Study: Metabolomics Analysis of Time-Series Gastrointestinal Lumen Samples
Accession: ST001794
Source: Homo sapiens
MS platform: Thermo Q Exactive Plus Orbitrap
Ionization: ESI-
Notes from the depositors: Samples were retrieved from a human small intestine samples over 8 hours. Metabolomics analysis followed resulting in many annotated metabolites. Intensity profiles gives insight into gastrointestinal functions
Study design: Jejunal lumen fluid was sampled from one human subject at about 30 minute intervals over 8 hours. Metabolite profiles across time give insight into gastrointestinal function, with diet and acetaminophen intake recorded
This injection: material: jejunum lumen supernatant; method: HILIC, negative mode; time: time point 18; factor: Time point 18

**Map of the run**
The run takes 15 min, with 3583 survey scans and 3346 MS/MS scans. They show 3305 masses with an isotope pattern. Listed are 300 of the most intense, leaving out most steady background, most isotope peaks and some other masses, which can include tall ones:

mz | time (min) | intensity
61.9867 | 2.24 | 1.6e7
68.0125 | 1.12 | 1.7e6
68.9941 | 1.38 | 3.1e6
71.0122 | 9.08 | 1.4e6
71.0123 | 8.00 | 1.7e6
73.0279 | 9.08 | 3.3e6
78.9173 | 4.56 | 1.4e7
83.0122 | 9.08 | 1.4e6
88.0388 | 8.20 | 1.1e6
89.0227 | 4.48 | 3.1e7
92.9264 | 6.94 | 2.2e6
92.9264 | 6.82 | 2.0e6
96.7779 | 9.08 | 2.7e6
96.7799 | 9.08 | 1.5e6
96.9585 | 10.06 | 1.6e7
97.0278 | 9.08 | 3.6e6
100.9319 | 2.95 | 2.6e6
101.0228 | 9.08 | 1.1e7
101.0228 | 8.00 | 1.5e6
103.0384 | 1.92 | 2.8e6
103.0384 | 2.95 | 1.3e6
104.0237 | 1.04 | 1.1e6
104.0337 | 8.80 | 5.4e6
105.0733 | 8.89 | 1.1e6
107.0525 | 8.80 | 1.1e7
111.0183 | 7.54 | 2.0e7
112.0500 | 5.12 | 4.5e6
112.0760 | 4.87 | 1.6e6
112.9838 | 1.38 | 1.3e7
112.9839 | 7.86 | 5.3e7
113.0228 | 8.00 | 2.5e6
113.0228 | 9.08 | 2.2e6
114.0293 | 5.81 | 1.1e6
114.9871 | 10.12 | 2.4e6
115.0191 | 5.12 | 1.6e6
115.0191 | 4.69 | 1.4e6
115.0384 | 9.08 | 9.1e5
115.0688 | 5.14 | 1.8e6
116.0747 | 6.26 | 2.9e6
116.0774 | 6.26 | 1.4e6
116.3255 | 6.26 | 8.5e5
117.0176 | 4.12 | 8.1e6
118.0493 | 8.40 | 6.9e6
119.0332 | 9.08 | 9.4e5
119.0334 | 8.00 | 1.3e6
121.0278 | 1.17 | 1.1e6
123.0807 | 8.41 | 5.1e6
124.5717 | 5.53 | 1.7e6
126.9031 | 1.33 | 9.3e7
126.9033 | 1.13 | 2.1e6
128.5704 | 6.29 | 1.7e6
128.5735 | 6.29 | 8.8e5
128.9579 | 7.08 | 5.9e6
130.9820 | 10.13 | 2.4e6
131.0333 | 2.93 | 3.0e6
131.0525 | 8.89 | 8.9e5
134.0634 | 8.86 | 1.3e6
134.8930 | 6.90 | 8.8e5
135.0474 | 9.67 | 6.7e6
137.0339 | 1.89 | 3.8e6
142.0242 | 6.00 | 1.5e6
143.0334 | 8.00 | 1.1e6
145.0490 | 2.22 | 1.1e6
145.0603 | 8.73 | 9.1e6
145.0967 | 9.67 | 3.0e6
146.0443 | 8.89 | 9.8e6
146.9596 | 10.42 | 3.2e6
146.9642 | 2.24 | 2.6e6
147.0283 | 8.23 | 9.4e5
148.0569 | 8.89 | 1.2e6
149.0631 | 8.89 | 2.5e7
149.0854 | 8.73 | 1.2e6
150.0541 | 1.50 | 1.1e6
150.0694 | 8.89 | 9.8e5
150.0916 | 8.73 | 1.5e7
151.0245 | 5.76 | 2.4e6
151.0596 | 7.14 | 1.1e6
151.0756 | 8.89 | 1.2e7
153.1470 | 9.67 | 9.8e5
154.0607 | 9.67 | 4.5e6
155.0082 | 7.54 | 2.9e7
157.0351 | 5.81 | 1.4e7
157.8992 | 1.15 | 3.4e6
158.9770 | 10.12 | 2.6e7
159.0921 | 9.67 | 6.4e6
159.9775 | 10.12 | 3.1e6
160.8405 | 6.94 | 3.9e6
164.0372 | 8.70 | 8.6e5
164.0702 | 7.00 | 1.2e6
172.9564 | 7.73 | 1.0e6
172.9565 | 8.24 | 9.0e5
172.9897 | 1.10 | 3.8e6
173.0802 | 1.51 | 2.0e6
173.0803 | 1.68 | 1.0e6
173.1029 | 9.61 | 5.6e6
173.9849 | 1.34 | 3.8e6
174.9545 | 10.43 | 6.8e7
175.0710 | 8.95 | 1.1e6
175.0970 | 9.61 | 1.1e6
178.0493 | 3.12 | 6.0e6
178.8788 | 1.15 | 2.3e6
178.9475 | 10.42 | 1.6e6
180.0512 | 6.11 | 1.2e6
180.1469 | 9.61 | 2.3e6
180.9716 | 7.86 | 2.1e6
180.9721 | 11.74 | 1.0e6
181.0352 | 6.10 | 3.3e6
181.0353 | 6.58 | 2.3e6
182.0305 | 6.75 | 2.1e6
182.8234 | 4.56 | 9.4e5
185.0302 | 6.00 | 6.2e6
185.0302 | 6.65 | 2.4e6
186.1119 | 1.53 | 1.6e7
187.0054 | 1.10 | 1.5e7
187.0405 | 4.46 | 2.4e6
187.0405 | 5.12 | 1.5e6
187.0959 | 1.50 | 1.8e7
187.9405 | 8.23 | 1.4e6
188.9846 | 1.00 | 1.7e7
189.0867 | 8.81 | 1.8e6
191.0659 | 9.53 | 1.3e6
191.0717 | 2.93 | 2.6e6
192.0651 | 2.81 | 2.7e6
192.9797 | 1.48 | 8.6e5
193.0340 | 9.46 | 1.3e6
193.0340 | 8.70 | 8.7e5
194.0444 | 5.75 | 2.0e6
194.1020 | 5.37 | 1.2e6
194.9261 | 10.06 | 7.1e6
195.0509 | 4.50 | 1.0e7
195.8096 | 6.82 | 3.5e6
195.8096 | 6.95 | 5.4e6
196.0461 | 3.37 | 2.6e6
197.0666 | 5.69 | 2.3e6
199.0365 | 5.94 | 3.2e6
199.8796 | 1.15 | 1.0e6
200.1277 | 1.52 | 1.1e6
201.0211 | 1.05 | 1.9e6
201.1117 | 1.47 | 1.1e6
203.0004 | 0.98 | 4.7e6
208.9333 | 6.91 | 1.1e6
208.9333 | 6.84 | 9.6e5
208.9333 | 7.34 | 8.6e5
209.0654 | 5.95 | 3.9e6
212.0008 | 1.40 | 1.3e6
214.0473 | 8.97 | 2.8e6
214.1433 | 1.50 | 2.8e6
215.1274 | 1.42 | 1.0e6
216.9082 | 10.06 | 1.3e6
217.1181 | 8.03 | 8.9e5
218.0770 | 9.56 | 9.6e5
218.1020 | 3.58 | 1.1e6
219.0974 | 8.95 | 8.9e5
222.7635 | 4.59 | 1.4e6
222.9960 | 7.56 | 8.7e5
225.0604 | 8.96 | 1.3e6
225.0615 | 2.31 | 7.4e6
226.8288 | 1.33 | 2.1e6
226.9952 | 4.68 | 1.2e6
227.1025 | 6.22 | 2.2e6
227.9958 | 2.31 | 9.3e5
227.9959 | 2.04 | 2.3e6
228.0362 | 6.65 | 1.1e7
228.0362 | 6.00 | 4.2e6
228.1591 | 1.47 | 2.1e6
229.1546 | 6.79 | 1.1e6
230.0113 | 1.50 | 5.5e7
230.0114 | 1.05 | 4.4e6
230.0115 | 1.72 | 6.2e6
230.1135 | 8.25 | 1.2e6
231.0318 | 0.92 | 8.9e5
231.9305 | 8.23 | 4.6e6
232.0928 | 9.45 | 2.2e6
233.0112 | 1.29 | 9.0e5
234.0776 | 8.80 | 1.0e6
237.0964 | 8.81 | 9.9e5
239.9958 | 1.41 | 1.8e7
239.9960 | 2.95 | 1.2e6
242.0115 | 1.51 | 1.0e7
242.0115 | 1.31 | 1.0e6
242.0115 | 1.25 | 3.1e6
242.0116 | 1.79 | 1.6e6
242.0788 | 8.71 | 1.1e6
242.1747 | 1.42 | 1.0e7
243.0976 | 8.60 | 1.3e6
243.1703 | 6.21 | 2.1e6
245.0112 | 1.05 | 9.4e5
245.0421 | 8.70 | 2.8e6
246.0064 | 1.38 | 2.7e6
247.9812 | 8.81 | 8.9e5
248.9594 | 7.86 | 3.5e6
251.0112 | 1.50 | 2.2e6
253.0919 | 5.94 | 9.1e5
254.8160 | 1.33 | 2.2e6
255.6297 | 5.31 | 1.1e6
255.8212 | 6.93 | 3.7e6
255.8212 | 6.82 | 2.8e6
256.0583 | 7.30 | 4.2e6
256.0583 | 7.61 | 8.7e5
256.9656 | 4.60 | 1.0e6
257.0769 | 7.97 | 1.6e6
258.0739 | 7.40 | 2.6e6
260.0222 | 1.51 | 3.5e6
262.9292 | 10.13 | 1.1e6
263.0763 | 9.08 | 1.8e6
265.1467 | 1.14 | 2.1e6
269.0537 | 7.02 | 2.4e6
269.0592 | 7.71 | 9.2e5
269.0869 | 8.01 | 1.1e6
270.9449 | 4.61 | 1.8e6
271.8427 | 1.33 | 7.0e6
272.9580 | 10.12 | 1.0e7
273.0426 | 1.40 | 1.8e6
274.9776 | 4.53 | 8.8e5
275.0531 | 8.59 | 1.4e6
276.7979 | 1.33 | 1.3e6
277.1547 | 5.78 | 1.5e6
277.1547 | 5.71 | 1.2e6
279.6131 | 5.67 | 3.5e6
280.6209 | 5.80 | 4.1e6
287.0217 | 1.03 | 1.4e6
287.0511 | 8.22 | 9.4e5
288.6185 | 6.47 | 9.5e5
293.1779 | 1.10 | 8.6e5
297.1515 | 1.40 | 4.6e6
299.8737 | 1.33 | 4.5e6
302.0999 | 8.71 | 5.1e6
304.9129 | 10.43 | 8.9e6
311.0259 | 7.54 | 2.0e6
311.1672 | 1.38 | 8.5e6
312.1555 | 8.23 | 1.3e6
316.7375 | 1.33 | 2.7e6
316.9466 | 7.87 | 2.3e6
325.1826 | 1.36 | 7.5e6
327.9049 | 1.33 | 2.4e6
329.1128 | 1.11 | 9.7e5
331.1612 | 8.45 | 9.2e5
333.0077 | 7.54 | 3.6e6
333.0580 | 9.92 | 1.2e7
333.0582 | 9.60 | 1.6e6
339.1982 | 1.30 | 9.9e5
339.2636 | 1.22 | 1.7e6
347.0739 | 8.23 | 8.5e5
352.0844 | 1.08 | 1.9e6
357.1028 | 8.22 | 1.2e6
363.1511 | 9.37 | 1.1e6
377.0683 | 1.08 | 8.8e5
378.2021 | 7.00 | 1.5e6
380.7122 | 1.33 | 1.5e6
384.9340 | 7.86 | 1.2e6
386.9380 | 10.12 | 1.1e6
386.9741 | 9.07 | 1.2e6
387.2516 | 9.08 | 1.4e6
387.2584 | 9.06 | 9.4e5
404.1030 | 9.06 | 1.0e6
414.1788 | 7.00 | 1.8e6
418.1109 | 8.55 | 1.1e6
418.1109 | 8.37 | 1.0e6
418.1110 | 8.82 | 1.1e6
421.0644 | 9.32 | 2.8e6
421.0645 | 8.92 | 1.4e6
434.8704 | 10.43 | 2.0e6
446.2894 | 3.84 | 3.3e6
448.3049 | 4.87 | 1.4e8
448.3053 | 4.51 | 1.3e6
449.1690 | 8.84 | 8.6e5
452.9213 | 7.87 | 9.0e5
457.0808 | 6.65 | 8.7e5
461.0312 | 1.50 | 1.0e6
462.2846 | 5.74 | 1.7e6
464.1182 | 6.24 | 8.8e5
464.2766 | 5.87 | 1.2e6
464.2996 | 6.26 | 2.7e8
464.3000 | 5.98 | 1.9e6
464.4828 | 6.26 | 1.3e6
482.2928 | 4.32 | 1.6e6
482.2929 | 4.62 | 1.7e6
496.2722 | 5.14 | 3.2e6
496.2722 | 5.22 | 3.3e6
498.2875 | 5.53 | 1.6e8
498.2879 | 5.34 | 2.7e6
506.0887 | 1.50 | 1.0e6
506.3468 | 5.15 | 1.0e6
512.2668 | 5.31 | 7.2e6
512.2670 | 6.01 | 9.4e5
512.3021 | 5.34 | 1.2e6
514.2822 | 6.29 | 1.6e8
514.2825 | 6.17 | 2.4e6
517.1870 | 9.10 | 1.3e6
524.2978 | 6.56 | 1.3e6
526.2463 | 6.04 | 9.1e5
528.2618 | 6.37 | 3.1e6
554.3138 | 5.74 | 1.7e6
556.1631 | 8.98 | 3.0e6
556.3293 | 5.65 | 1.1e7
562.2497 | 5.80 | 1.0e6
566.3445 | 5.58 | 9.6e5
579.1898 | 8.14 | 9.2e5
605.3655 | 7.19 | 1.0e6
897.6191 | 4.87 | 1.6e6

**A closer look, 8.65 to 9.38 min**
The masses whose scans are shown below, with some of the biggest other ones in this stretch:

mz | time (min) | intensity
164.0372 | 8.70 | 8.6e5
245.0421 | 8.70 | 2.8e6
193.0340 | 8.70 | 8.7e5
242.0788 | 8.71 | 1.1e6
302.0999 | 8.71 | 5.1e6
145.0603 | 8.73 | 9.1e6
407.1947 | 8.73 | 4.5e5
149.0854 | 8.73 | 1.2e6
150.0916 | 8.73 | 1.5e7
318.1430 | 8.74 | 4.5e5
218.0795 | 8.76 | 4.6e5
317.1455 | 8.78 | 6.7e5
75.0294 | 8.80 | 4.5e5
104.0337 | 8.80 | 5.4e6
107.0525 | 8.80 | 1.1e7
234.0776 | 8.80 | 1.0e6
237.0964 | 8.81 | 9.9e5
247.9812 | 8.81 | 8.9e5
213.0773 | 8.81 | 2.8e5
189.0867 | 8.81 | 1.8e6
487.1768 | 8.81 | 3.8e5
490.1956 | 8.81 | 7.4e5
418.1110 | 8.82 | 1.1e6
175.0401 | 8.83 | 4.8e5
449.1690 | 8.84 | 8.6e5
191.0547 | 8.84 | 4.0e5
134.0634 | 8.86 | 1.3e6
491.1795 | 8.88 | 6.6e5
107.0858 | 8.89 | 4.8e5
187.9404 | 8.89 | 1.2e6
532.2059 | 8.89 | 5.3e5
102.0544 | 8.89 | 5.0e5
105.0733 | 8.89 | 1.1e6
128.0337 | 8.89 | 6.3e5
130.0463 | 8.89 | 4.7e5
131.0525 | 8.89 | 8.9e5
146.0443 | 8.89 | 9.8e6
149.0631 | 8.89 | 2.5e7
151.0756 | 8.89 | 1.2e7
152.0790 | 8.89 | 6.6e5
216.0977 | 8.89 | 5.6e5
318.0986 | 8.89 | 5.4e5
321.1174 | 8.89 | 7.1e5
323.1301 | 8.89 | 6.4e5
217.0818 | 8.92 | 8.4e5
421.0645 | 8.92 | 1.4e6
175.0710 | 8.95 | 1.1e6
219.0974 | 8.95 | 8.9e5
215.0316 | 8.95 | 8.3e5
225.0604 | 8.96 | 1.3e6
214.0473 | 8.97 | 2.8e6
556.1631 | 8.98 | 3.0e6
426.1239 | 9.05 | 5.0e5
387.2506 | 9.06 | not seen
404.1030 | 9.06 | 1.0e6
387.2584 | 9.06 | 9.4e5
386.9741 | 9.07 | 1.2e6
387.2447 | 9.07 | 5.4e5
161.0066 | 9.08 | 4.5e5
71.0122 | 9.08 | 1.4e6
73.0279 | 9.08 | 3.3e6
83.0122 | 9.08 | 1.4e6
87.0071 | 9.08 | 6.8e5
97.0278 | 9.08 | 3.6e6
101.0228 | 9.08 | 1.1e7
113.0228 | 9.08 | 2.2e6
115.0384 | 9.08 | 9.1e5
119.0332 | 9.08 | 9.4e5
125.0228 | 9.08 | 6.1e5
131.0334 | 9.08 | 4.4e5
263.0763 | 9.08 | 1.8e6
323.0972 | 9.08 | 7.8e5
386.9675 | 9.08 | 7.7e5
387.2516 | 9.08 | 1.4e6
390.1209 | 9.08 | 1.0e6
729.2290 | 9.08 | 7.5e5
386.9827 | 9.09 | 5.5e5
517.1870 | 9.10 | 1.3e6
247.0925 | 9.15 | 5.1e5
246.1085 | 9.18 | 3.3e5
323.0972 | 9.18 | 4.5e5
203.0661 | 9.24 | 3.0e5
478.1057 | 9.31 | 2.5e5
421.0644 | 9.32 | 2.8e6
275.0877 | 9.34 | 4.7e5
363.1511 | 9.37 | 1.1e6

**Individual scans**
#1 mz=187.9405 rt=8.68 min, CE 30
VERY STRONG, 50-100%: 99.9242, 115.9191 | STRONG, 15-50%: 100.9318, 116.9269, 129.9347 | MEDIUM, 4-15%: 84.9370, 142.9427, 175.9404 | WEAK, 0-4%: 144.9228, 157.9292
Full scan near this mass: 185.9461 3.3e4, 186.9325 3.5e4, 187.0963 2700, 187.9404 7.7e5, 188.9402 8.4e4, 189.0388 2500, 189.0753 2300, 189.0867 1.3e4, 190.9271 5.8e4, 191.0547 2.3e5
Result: Reads as inorganic or metal-containing ion.

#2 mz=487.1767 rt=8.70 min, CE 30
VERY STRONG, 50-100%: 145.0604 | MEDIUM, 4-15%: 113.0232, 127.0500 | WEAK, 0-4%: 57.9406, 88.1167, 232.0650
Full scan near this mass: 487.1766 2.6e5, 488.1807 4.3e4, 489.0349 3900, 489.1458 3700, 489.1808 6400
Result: Low-mass fragments fit 113.0232 C5H5O3-. Ranked ion formulas (unconfirmed): C17H31N2O14-, score 0.29.

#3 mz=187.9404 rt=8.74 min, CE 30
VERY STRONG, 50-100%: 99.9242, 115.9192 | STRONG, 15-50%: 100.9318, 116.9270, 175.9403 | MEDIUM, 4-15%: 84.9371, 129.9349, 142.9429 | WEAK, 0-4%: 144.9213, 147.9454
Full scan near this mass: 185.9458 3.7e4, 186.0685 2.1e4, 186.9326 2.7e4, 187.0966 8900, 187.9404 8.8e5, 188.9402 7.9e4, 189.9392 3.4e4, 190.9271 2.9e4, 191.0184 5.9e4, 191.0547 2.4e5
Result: Reads as inorganic or metal-containing ion.

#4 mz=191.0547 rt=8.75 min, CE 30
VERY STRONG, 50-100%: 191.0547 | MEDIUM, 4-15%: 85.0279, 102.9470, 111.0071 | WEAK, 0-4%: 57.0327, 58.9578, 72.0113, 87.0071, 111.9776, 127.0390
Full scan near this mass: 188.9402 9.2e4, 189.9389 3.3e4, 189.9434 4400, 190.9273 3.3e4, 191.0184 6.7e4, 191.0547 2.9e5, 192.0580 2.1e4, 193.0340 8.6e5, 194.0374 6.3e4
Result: Ion formula C7H11O6-; adduct and structure open.

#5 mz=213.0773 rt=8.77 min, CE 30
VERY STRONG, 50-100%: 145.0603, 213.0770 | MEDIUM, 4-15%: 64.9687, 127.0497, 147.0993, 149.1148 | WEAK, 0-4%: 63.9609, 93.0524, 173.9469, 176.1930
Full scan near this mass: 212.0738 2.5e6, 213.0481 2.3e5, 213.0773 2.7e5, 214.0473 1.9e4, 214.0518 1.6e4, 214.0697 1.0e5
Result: Unknown.

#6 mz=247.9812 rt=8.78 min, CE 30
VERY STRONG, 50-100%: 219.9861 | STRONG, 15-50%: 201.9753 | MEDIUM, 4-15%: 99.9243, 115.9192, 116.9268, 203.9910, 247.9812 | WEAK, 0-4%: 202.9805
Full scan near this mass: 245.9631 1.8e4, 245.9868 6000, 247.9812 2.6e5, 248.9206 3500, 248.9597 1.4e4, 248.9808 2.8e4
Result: Reads as iron adduct ion (FeCH10N3O8-).

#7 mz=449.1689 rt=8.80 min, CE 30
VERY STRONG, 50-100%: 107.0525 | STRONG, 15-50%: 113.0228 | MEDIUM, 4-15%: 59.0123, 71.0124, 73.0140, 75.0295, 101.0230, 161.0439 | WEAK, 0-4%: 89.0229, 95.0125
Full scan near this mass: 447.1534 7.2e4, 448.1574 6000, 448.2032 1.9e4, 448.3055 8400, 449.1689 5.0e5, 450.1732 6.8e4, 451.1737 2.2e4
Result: Low-mass fragments fit 113.0228 C5H5O3-, 71.0124 C3H3O2-. Ranked ion formulas (unconfirmed): C17H29N4O8S-, score 0.31.

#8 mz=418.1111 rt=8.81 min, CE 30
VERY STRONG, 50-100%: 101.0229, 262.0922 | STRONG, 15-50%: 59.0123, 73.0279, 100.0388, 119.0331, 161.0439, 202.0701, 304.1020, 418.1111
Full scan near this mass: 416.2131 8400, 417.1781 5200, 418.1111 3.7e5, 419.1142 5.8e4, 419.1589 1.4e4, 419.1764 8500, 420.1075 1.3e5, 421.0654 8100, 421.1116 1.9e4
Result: Ion C14H25ClNO11-, likely [M+Cl]- of C14H25NO11; structure open. Likely class: Organooxygen compounds.
Structure candidates for C14H25NO11 [M+Cl]-, most likely first:
- beta-GalNAc-(1->4)-Gal, CC(=O)NC1C(OC2C(CO)OC(O)C(O)C2O)OC(CO)C(O)C1O (20%)
- beta-GlcpNAc-(1->6)-Galp, CC(=O)NC1C(OCC2OC(O)C(O)C(O)C2O)OC(CO)C(O)C1O (16%)
- beta-GalpNAc-(1->2)-Galp, CC(=O)NC1C(OC2C(O)OC(CO)C(O)C2O)OC(CO)C(O)C1O (6%)
- CC(=O)NC1C(OC(C(O)CO)C(O)C(O)C=O)OC(CO)C(O)C1O (3%)
- other (55%)

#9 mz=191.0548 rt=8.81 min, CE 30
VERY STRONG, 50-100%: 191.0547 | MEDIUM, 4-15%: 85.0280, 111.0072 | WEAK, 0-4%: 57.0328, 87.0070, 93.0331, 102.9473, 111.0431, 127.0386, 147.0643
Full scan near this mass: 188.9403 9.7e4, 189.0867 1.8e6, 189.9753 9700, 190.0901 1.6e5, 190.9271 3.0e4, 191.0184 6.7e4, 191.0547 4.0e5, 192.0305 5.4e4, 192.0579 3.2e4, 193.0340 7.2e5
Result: Losses from the precursor: CO2 to 147.0643, CH2O2 + H2O to 127.0386. Likely Quinic acid, O=C(O)C1(O)CC(O)C(O)C(O)C1 or a close isomer (C7H12O6, [M-H]-).
Structure candidates for C7H12O6 [M-H]-, most likely first:
- Quinic acid, O=C(O)C1(O)CC(O)C(O)C(O)C1 (40%)
- 2,4,5-trihydroxy-6-methyloxane-2-carboxylic acid, CC1OC(O)(C(=O)O)CC(O)C1O (5%)
- other (55%)

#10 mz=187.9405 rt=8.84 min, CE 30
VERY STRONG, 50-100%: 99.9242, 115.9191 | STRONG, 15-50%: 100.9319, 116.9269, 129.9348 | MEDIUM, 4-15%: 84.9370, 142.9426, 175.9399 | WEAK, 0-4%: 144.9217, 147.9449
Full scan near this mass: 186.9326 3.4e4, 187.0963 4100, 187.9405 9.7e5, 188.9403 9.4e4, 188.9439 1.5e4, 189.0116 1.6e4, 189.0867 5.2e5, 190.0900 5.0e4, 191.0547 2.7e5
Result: Reads as inorganic or metal-containing ion.

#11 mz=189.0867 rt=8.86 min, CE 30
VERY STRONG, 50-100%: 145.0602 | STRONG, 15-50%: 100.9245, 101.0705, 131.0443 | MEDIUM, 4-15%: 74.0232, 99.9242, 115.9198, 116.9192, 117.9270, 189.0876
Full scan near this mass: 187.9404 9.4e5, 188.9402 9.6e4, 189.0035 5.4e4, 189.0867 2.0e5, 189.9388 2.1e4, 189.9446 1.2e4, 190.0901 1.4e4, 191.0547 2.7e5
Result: [M-H]- of C7H14N2O4; a weak lead is alanyl-threonine, CC(N)C(=O)NC(C(=O)O)C(C)O or something close to it.

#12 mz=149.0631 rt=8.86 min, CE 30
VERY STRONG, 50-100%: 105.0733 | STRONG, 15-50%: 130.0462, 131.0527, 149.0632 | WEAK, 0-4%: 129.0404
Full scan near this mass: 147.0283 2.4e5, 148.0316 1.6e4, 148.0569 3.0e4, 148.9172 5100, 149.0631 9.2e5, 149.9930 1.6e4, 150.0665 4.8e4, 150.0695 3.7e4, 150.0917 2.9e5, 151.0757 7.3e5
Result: Losses from the precursor: H2O to 131.0527, CO2 to 105.0733. Ion formula probably C6H13O2S-. This scan alone may not settle the call.

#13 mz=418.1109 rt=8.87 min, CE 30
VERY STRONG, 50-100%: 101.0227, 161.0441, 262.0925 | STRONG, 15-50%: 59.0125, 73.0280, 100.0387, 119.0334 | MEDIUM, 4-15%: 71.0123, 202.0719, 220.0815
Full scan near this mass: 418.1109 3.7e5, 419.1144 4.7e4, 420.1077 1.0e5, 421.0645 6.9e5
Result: Ion C14H25ClNO11-, likely [M+Cl]- of C14H25NO11; structure open.
Structure candidates for C14H25NO11 [M+Cl]-, most likely first:
- beta-GalNAc-(1->4)-Gal, CC(=O)NC1C(OC2C(CO)OC(O)C(O)C2O)OC(CO)C(O)C1O (20%)
- beta-GlcpNAc-(1->6)-Galp, CC(=O)NC1C(OCC2OC(O)C(O)C(O)C2O)OC(CO)C(O)C1O (16%)
- beta-GalpNAc-(1->2)-Galp, CC(=O)NC1C(OC2C(O)OC(CO)C(O)C2O)OC(CO)C(O)C1O (6%)
- CC(=O)NC1C(OC(C(O)CO)C(O)C(O)C=O)OC(CO)C(O)C1O (3%)
- other (55%)

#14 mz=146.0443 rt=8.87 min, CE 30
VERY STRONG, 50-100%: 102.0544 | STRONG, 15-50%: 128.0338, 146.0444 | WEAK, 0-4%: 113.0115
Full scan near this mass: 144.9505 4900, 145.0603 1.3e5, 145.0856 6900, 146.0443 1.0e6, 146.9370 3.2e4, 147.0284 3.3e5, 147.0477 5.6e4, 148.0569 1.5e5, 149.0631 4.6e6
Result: Losses from the precursor: H2O to 128.0338, CO2 to 102.0544. Ion C5H8NO4-, likely [M-H]- of C5H9NO4; structure open. This scan alone may not settle the call.
Structure candidates for C5H9NO4 [M-H]-, most likely first:
- glutamic acid, NC(CCC(=O)O)C(=O)O (19%)
- threo-beta-Methylaspartic acid, CC(C(=O)O)C(N)C(=O)O (6%)
- 3-Aminopentanedioic acid, NC(CC(=O)O)CC(=O)O (3%)
- other (72%)

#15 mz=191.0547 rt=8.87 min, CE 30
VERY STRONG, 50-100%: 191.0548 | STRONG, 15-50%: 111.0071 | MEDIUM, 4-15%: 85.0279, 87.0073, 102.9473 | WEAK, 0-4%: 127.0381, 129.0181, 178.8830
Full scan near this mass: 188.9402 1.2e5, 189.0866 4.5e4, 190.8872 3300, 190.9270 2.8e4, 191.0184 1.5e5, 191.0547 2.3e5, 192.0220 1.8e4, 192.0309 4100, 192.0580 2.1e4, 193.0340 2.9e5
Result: Likely Quinic acid, O=C(O)C1(O)CC(O)C(O)C(O)C1 or a close isomer (C7H12O6, [M-H]-).
Structure candidates for C7H12O6 [M-H]-, most likely first:
- Quinic acid, O=C(O)C1(O)CC(O)C(O)C(O)C1 (46%)
- other (54%)

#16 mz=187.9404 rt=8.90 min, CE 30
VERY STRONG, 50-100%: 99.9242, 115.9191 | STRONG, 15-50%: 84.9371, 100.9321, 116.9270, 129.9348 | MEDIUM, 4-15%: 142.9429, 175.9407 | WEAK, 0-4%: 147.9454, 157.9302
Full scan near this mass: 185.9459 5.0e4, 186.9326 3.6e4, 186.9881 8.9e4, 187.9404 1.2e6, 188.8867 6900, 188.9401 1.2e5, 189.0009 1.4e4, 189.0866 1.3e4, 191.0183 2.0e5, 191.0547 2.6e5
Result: Reads as inorganic or metal-containing ion.

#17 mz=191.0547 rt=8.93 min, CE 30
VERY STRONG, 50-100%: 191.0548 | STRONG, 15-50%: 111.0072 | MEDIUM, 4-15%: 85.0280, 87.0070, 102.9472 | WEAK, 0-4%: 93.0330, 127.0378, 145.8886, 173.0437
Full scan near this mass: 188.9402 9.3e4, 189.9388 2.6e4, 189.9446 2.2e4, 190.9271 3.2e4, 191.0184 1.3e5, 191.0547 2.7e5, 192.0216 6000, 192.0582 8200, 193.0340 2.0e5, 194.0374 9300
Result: Likely Quinic acid, O=C(O)C1(O)CC(O)C(O)C(O)C1 or a close isomer (C7H12O6, [M-H]-). Likely class: Organooxygen compounds.
Structure candidates for C7H12O6 [M-H]-, most likely first:
- Quinic acid, O=C(O)C1(O)CC(O)C(O)C(O)C1 (41%)
- 2,4,5-trihydroxy-6-methyloxane-2-carboxylic acid, CC1OC(O)(C(=O)O)CC(O)C1O (5%)
- other (54%)

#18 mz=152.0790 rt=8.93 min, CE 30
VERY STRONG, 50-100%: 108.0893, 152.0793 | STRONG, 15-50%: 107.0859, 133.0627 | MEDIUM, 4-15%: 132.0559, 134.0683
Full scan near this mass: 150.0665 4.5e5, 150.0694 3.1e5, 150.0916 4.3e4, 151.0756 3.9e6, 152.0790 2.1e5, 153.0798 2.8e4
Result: Losses from the precursor: CO2 to 108.0893.

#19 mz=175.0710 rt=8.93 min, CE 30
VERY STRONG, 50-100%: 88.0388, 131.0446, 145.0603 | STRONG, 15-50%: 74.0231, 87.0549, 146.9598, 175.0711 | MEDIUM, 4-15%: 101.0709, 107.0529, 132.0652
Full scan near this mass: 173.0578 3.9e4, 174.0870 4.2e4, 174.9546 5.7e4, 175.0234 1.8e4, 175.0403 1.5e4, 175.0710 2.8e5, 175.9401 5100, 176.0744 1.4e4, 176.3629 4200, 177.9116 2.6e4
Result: Ion C6H11N2O4-, likely [M-H]- of C6H12N2O4; structure open.
Structure candidates for C6H12N2O4 [M-H]-, most likely first:
- H-Thr-Gly-OH, CC(O)C(N)C(=O)NCC(=O)O (43%)
- H-ser-ala-oh, CC(NC(=O)C(N)CO)C(=O)O (7%)
- Glycyl-dl-threonine, CC(O)C(NC(=O)CN)C(=O)O (6%)
- other (44%)

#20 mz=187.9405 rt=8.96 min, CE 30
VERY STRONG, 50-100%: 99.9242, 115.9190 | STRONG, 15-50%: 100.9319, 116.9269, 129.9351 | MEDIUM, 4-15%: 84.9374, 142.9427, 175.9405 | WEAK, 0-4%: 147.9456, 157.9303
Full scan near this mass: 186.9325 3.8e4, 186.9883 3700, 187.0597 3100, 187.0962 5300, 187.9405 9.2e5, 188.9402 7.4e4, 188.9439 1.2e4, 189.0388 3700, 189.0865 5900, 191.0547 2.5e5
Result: Reads as inorganic or metal-containing ion.

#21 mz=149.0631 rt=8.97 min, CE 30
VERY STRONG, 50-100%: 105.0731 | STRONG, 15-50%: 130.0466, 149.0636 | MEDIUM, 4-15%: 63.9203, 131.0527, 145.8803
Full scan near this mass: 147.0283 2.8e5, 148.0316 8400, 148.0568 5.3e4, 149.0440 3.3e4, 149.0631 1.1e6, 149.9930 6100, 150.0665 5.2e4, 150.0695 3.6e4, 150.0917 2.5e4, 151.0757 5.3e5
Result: Losses from the precursor: CO2 to 105.0731. Ion formula probably C6H13O2S-. This scan alone may not settle the call.

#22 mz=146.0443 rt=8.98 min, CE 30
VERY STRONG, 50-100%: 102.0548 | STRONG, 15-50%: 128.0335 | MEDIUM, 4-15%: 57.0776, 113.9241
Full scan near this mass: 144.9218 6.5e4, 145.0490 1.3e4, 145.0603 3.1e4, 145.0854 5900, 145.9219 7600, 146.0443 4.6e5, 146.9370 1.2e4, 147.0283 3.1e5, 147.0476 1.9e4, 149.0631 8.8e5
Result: Losses from the precursor: H2O to 128.0335, CO2 to 102.0548. Ion C5H8NO4-, likely [M-H]- of C5H9NO4; structure open. This scan alone may not settle the call.
Structure candidates for C5H9NO4 [M-H]-, most likely first:
- glutamic acid, NC(CCC(=O)O)C(=O)O (37%)
- threo-beta-Methylaspartic acid, CC(C(=O)O)C(N)C(=O)O (11%)
- other (52%)

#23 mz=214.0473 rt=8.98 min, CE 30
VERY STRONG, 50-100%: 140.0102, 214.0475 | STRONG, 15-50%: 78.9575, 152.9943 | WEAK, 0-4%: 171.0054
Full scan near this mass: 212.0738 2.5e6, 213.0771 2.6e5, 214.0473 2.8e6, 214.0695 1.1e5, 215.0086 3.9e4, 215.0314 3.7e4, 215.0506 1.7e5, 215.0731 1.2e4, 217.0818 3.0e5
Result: Ion formula C5H13NO6P-; adduct and structure open.

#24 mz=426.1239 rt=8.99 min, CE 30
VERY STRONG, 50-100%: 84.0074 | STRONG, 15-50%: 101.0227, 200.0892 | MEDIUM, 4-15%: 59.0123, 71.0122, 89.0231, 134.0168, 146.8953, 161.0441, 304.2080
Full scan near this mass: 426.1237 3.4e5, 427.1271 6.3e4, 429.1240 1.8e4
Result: Low-mass fragments fit 101.0227 C4H5O3-, 89.0231 C3H5O3-, 84.0074 C3H2NO2-, 71.0122 C3H3O2-, 59.0123 C2H3O2-.

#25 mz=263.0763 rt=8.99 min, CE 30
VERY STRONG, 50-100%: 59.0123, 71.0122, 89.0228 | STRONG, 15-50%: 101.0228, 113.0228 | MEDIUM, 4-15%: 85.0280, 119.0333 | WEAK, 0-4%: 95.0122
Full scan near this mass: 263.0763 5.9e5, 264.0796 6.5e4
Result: Ion C10H15O8-, likely [M-H]- of C10H16O8; structure open.
Structure candidates for C10H16O8 [M-H]-, most likely first:
- Kinsenoside, O=C1CC(OC2OC(CO)C(O)C(O)C2O)CO1 (17%)
- other (83%)

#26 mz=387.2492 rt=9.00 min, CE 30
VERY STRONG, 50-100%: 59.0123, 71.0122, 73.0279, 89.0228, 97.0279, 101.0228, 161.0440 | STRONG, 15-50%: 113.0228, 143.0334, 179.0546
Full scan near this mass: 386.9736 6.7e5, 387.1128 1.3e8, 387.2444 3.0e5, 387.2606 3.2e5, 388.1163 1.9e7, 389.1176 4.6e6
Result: Low-mass fragments fit 101.0228 C4H5O3-, 89.0228 C3H5O3-, 73.0279 C3H5O2-, 71.0122 C3H3O2-, 59.0123 C2H3O2-.

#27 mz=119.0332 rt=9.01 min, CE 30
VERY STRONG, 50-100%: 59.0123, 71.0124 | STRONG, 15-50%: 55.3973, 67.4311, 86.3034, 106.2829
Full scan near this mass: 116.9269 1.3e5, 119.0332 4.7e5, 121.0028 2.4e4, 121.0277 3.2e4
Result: Losses from the precursor: C2H4O2 to 59.0123. Ion formula C4H7O4-; adduct and structure open.

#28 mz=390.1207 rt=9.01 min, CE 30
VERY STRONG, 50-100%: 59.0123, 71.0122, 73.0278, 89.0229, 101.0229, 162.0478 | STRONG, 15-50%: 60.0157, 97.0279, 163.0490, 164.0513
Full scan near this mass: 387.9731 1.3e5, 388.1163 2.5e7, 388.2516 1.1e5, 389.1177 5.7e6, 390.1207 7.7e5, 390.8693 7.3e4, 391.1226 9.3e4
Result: Low-mass fragments fit 101.0229 C4H5O3-, 89.0229 C3H5O3-, 73.0278 C3H5O2-, 71.0122 C3H3O2-, 59.0123 C2H3O2-.

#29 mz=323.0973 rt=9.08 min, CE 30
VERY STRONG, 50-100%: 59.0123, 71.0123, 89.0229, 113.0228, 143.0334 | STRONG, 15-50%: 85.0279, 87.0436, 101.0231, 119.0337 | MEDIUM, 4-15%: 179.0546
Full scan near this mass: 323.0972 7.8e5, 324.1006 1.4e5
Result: Ion C12H19O10-, likely [M-H]- of C12H20O10; structure open.

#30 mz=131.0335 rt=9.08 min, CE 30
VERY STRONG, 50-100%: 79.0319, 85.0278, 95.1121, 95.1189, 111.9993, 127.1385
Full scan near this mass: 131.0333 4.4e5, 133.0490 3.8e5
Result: Losses from the precursor: CH2O2 to 85.0278. Ion formula C5H7O4-; adduct and structure open. May be an in-source fragment. Some main peaks are unassigned, so the spectrum may be mixed.

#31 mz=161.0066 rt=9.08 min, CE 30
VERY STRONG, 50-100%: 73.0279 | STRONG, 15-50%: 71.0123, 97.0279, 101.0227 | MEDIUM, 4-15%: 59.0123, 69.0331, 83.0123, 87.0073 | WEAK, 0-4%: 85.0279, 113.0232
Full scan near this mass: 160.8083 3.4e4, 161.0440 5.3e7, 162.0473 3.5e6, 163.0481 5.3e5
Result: Low-mass fragments fit 101.0227 C4H5O3-, 83.0123 C4H3O2-, 73.0279 C3H5O2-, 71.0123 C3H3O2-, 59.0123 C2H3O2-. The spectrum may be mixed.

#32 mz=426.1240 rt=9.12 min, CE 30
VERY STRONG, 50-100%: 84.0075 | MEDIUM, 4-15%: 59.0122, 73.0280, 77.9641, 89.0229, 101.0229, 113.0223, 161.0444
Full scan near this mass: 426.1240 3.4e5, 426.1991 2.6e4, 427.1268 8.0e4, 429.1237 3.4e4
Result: The ion is best explained as C15H24NO13-.

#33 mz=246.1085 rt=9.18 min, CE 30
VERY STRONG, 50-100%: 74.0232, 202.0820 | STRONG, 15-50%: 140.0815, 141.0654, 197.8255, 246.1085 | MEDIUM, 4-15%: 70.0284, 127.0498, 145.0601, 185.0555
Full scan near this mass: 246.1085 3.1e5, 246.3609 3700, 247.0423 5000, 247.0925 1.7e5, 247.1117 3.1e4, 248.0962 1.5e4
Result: Ion C9H16N3O5-, likely [M-H]- of C9H17N3O5; structure open.

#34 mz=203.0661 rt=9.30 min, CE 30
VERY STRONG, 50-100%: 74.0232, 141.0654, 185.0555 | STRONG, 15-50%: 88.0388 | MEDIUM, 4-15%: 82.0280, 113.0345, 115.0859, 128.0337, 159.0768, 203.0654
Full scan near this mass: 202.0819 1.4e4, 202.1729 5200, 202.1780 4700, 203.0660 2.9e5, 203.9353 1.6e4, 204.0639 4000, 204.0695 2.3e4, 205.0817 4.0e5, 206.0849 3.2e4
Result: Ion C7H11N2O5-, likely [M-H]- of C7H12N2O5; structure open. Likely class: Carboxylic acids and derivatives.
Structure candidates for C7H12N2O5 [M-H]-, most likely first:
- aspartylalanine, CC(NC(=O)C(N)CC(=O)O)C(=O)O (6%)
- NC(CCC(=O)O)C(=O)NCC(=O)O (5%)
- glycyl-glutamate, NCC(=O)NC(CCC(=O)O)C(=O)O (4%)
- other (85%)

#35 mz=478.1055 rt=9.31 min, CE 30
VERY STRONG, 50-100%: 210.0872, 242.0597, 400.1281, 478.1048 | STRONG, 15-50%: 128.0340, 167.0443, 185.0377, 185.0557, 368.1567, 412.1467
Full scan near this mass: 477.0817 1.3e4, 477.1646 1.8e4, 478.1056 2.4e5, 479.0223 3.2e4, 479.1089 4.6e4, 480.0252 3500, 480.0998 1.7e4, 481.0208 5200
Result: Low-mass fragments fit 128.0340 C5H6NO3-.

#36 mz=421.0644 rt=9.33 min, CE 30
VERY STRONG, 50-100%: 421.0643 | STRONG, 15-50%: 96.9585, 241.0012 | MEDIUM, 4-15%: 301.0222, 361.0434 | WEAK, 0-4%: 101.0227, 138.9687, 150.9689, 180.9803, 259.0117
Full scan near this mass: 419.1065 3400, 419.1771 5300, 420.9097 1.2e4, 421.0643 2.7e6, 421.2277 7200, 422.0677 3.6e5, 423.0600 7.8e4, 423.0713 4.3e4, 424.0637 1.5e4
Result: Ion formula C12H21O14S-; adduct and structure open.

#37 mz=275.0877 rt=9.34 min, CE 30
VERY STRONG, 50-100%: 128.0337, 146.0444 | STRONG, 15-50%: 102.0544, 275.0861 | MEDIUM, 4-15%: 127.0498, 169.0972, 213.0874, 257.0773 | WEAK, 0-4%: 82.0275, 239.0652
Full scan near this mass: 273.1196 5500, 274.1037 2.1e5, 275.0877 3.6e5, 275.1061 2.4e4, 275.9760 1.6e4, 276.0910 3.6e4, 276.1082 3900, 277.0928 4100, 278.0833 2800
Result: Ion formula C10H15N2O7-; adduct and structure open.

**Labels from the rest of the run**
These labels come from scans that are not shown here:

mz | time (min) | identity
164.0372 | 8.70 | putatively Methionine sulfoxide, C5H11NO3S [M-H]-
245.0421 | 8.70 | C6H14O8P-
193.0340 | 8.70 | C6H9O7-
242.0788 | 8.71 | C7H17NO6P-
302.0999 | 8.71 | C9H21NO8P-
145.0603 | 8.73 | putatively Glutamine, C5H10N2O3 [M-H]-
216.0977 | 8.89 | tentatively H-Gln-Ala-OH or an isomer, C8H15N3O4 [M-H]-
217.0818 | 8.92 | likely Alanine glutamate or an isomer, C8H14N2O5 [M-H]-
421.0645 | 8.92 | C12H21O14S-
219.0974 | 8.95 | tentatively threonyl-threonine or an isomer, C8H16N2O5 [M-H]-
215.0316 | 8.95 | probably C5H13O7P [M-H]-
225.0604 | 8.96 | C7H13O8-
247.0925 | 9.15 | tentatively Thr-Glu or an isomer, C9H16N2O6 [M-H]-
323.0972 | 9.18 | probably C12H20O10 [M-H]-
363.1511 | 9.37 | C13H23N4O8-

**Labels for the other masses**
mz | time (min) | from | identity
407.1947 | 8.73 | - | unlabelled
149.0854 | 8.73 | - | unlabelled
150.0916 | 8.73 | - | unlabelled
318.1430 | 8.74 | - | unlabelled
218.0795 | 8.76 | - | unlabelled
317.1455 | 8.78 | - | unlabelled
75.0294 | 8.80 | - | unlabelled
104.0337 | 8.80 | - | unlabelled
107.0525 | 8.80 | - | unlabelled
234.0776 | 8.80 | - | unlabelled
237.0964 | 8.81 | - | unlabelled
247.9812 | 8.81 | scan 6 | probably an iron adduct ion
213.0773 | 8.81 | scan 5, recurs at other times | unlabelled (perhaps background, or a peak's tail)
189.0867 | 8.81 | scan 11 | tentatively alanyl-threonine or an isomer, C7H14N2O4 [M-H]-
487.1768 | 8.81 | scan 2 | unlabelled
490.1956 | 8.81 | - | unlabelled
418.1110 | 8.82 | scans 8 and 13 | probably C14H25NO11 [M+Cl]-
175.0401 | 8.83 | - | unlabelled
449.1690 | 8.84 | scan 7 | unlabelled
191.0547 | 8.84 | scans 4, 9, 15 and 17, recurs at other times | likely Quinic acid or an isomer, C7H12O6 [M-H]- (perhaps background, or a peak's tail)
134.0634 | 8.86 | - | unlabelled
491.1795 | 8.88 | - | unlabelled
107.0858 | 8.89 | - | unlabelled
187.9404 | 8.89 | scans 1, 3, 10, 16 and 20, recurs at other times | probably an inorganic or metal-containing ion (perhaps background, or a peak's tail)
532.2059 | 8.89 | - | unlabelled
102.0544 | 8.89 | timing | probably an in-source fragment of the molecule that gives 146.0443 (C5H9NO4)
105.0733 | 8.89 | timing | probably an in-source fragment of the molecule that gives 149.0631 (tentatively C6H13O2S-)
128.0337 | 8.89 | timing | probably [M-H-H2O]- of the molecule that gives 146.0443 (C5H9NO4)
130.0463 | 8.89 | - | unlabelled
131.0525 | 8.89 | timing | probably an in-source fragment of the molecule that gives 149.0631 (tentatively C6H13O2S-)
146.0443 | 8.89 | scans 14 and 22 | probably C5H9NO4 [M-H]-
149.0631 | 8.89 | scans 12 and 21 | tentatively C6H13O2S-
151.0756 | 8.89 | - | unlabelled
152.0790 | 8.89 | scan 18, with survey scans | probably an isotope peak of 151.0756
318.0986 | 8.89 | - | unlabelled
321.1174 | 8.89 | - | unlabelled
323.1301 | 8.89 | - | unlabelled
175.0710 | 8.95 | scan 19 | probably C6H12N2O4 [M-H]-
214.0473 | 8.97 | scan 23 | C5H13NO6P-
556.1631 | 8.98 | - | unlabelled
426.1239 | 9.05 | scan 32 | C15H24NO13-
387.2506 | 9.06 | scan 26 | unlabelled
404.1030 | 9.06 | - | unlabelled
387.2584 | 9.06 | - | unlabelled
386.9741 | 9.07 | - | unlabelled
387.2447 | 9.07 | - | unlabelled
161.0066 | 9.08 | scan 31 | unlabelled
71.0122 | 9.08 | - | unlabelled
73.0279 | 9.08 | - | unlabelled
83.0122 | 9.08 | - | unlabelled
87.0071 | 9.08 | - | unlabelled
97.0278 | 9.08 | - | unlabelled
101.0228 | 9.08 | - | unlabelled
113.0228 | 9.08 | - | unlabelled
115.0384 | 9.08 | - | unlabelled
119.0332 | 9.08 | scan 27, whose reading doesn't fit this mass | unlabelled
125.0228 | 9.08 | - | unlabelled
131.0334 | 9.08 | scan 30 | probably C5H7O4- (the spectrum may be mixed)
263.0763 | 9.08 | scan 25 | probably C10H16O8 [M-H]-
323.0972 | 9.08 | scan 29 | probably C12H20O10 [M-H]-
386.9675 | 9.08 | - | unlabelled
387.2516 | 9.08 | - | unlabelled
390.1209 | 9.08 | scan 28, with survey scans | probably an isotope peak of 387.1129
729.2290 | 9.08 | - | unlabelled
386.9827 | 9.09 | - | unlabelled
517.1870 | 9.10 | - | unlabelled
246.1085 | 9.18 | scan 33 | probably C9H17N3O5 [M-H]-
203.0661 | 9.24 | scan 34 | probably C7H12N2O5 [M-H]-
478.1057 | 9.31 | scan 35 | unlabelled
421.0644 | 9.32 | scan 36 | C12H21O14S-
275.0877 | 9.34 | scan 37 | C10H15N2O7-

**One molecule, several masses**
- At 8.89 min, 3 masses probably come from one molecule, C5H9NO4: 146.0443 [M-H]-, 128.0337 [M-H-H2O]- and 102.0544 fragment.